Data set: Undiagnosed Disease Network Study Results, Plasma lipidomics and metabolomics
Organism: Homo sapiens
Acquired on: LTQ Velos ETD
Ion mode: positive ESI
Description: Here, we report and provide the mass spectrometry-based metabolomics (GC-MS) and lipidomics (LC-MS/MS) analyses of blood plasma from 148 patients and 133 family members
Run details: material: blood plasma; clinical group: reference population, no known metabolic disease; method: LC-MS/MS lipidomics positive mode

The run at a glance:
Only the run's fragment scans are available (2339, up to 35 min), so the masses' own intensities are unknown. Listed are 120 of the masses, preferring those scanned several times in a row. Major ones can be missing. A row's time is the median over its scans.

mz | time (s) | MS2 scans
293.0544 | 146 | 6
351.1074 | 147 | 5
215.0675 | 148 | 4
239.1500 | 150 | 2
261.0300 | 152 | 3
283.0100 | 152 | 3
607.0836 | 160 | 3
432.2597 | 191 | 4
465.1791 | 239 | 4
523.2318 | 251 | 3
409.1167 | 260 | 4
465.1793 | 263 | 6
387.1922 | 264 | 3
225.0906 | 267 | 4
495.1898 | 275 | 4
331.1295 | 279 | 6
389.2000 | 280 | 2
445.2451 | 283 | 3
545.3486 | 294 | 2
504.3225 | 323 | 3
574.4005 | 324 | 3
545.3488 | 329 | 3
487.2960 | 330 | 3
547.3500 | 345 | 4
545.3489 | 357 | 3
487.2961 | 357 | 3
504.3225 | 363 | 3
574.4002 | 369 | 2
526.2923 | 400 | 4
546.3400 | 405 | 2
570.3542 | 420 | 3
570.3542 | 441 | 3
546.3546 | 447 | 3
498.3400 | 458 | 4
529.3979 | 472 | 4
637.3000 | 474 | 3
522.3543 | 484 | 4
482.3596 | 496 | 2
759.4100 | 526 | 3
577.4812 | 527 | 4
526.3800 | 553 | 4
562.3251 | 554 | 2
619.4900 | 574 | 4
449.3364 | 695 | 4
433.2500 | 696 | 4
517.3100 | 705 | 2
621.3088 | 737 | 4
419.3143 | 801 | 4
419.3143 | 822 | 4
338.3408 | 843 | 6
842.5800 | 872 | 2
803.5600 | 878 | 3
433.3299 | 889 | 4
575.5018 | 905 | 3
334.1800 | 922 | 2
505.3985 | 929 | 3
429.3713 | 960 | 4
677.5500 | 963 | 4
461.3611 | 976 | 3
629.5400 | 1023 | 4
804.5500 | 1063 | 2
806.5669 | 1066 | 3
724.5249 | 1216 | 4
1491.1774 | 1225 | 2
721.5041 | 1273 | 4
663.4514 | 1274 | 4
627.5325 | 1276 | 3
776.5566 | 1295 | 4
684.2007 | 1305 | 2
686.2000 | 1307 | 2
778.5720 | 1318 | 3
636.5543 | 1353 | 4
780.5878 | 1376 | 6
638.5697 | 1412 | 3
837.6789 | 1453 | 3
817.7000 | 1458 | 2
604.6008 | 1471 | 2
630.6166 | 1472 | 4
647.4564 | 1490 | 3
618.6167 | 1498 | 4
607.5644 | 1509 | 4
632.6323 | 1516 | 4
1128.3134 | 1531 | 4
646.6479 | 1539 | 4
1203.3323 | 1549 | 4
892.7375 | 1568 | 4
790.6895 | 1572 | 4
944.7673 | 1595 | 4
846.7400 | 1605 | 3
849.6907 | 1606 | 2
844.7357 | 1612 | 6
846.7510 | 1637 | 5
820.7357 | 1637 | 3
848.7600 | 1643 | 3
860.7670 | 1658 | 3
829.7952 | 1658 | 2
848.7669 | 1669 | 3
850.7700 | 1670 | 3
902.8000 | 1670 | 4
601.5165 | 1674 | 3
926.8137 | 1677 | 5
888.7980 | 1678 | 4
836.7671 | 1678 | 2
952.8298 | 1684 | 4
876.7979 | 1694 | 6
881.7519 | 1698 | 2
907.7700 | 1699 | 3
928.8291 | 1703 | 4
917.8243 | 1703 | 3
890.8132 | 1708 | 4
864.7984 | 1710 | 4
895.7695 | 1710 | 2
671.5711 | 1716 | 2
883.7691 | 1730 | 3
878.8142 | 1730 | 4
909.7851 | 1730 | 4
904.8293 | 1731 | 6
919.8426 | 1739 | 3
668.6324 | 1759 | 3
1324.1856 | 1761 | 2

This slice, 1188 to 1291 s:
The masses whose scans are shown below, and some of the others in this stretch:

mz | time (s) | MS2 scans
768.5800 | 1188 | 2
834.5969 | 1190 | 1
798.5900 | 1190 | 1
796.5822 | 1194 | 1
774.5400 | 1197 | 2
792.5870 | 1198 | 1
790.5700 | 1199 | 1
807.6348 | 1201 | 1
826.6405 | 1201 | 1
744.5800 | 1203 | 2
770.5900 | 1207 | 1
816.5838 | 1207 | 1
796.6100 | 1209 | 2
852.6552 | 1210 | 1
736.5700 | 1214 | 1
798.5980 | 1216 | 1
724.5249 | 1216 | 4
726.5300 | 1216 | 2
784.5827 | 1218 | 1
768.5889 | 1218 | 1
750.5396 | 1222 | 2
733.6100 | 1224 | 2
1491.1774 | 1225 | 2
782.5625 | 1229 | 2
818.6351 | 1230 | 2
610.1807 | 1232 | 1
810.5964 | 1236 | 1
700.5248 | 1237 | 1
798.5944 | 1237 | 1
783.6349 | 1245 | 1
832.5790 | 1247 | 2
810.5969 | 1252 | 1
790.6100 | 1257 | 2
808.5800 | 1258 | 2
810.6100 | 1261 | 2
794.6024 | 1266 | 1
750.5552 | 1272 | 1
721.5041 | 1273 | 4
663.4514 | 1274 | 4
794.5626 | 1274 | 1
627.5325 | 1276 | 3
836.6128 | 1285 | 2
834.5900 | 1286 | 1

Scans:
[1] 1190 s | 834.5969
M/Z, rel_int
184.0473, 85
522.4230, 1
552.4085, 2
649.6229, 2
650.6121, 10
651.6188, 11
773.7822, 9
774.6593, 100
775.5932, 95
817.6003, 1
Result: Ion formula probably C48H85NO8P+. A better scan would help confirm this. Much of the strong signal is not assigned to this ion.

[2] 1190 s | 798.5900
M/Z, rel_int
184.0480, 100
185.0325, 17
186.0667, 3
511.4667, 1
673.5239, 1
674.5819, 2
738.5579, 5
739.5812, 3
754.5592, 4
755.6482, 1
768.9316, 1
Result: Ion formula probably C45H83NO8P+. What was isolated is the M+2 isotope of that ion.

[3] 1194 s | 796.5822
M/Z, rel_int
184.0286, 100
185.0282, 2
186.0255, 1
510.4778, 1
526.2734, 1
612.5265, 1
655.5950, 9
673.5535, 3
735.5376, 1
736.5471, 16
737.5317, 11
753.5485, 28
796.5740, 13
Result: Ion formula probably C45H83NO8P+.
Fragment ions:
  796.5740: precursor
  737.5317: C42H76NO7P+•
  184.0286: C8H9O3P+•

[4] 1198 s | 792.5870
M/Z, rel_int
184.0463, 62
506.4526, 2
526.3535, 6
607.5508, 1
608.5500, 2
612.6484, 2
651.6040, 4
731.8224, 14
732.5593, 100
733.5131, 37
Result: Ion formula probably C46H83NO7P+. A better scan would help confirm this.

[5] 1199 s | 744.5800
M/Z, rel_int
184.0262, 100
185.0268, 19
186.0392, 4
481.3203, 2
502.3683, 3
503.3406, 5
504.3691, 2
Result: Ion formula probably C42H81NO7P+. What was isolated is the M+2 isotope of that ion.

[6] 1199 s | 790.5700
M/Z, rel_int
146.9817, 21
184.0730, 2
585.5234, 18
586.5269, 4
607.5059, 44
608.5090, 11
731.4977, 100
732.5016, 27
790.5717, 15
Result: C44H82NNaO7P+; most likely C44H82NO7P as [M+Na]+. No structure assigned. Estimated probability 0.73.
Fragment ions:
  790.5717: precursor
  731.4977: C41H73NaO7P+ (loss of C3H9N)
  585.5234: C39H69O3+
  146.9817: C2H5NaO4P+

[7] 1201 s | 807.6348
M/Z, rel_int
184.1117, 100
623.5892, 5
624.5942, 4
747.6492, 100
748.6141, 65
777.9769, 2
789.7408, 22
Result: Ion formula probably C47H88N2O6P+. A better scan would help confirm this. Estimated probability 0.79.
Fragment ions:
  748.6141: C46H85O5P+•
  184.1117: C13H14N+

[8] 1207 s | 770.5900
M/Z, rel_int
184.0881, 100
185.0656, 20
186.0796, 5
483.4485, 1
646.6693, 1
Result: Ion formula probably C47H80NO7+. A better scan would help confirm this. Estimated probability 0.79.
Fragment ions:
  185.0656: C5H13O7+
  184.0881: C13H12O+•

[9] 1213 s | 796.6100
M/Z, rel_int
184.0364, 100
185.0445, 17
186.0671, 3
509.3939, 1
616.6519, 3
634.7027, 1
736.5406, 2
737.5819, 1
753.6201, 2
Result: Ion formula probably C46H85NO7P+. What was isolated is the M+2 isotope of that ion. Estimated probability 0.52.

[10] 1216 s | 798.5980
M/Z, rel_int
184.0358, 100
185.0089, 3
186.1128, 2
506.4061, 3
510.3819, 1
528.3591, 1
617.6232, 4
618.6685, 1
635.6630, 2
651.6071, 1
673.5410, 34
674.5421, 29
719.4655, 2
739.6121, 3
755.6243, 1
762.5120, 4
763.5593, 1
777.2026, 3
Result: Ion formula probably C45H85NO8P+.
Fragment ions:
  617.6232: C42H81O2+
  184.0358: C4H11NO5P+

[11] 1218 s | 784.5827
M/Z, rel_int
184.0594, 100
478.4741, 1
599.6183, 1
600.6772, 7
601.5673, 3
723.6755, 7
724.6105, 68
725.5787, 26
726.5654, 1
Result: Probably PC 36:3, C44H82NO8P, as [M+H]+. A better scan would help confirm this. Estimated probability 0.75.
Fragment ions:
  184.0594: C8H10NO4+

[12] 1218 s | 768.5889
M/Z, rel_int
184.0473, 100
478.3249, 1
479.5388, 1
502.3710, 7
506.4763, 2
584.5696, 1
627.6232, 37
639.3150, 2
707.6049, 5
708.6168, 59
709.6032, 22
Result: Ion formula probably C44H83NO7P+. A better scan would help confirm this.

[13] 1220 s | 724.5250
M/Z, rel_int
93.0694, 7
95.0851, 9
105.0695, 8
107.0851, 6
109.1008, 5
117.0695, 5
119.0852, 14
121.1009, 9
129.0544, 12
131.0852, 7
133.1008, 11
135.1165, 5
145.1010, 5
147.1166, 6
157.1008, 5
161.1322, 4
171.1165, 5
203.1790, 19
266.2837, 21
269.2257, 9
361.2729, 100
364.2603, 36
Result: The ion is C41H75NO7P+. Estimated probability 1.00.
Fragment ions:
  364.2603: C18H39NO4P+
  361.2729: C23H37O3+
  269.2257: C20H29+
  266.2837: C18H36N+
  203.1790: C15H23+
  171.1165: C13H15+
  161.1322: C12H17+
  157.1008: C12H13+
  147.1166: C11H15+
  145.1010: C11H13+
  135.1165: C10H15+
  133.1008: C10H13+
  131.0852: C10H11+
  129.0544: C6H9O3+
  121.1009: C9H13+
  119.0852: C9H11+
  117.0695: C9H9+
  109.1008: C8H13+
  107.0851: C8H11+
  105.0695: C8H9+
  95.0851: C7H11+
  93.0694: C7H9+

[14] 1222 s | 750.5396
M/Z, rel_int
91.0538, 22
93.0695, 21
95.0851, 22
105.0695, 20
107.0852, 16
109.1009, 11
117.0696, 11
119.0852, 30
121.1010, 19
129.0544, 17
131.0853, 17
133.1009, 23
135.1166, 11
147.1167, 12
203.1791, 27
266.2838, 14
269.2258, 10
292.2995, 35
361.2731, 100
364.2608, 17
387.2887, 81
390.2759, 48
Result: The ion is C43H77NO7P+. Estimated probability 1.00.
Fragment ions:
  390.2759: C20H41NO4P+
  387.2887: C25H39O3+
  364.2608: C18H39NO4P+
  361.2731: C23H37O3+
  292.2995: C20H38N+
  269.2258: C20H29+
  266.2838: C18H36N+
  203.1791: C15H23+
  147.1167: C11H15+
  135.1166: C10H15+
  133.1009: C10H13+
  131.0853: C10H11+
  129.0544: C6H9O3+
  121.1010: C9H13+
  119.0852: C9H11+
  117.0696: C9H9+
  109.1009: C8H13+
  107.0852: C8H11+
  105.0695: C8H9+
  95.0851: C7H11+
  93.0695: C7H9+
  91.0538: C7H7+

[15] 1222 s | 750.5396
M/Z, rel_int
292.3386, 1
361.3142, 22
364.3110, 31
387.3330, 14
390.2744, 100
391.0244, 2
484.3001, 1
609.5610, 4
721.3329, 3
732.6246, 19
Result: Ion formula probably C43H77NO7P+. Estimated probability 0.79. Likely class: Glycerophospholipids. A better scan would help confirm this.
Fragment ions:
  390.2744: C20H41NO4P+

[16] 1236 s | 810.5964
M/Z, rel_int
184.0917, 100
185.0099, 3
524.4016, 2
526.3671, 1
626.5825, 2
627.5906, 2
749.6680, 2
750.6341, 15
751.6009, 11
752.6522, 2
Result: Ion formula probably C46H85NO8P+. A better scan would help confirm this. Much of the strong signal is not assigned to this ion.

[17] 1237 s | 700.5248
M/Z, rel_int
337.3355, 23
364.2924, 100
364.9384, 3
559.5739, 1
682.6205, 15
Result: Ion formula probably C39H75NO7P+. A better scan would help confirm this.

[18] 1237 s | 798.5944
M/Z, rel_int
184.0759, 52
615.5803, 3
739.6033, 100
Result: Ion formula probably C45H85NO8P+. A better scan would help confirm this.

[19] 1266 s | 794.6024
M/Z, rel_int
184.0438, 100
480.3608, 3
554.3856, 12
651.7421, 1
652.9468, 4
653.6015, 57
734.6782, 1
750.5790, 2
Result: Ion formula probably C46H85NO7P+. Estimated probability 0.60.

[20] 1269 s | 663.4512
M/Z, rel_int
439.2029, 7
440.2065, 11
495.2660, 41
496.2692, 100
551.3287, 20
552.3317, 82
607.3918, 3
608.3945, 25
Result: [M+H]+ of C42H63O4P, probably Tris(2,4-di-tert-butylphenyl)phosphate, CC(C)(C)c1ccc(OP(=O)(Oc2ccc(C(C)(C)C)cc2C(C)(C)C)Oc2ccc(C(C)(C)C)cc2C(C)(C)C)c(C(C)(C)C)c1.

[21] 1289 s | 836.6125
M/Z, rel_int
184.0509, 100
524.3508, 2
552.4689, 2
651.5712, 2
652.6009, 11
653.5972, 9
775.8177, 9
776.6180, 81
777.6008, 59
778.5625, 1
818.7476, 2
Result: C48H87NO8P+; most likely C48H86NO8P as [M+H]+. No structure assigned. A better scan would help confirm this. Estimated probability 0.78.
Fragment ions:
  777.6008: C46H84NO6P+•
  653.5972: C41H82O3P+
  652.6009: C44H78NO2+

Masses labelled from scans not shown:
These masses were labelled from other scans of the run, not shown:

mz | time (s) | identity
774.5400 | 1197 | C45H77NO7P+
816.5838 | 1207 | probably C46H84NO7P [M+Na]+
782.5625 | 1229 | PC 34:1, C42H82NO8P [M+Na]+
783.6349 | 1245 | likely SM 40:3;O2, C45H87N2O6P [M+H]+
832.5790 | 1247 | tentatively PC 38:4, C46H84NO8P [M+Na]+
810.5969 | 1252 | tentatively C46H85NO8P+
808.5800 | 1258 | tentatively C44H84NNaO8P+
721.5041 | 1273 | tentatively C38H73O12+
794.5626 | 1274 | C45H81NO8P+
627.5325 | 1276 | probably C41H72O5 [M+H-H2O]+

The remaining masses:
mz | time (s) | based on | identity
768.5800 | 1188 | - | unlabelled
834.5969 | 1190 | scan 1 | tentatively C48H85NO8P+ (the spectrum may be mixed)
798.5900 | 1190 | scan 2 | perhaps an isotope peak of C45H83NO8P+
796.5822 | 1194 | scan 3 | tentatively C45H83NO8P+
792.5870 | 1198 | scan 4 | tentatively C46H83NO7P+
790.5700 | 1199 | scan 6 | probably C44H82NO7P [M+Na]+
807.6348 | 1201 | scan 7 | tentatively C47H88N2O6P+
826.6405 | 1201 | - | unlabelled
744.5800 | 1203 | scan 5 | perhaps an isotope peak of C42H81NO7P+
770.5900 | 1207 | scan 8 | tentatively C47H80NO7+
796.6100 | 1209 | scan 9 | perhaps an isotope peak of C46H85NO7P+
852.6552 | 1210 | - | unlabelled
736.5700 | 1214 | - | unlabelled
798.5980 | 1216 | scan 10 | tentatively C45H85NO8P+
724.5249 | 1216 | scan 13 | C41H75NO7P+
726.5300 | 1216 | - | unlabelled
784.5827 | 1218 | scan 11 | likely PC 36:3, C44H82NO8P [M+H]+
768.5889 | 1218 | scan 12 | tentatively C44H83NO7P+
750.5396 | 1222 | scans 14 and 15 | C43H77NO7P+
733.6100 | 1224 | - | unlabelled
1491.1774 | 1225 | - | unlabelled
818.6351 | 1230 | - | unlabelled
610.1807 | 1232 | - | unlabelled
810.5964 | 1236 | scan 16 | tentatively C46H85NO8P+ (the spectrum may be mixed)
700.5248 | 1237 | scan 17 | tentatively C39H75NO7P+
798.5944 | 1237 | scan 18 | tentatively C45H85NO8P+
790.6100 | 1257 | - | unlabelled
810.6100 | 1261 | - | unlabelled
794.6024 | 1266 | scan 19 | tentatively C46H85NO7P+
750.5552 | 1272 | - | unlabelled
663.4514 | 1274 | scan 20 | likely Tris(2,4-di-tert-butylphenyl)phosphate, C42H63O4P [M+H]+, usually a lab contaminant
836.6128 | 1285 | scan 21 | probably C48H86NO8P [M+H]+
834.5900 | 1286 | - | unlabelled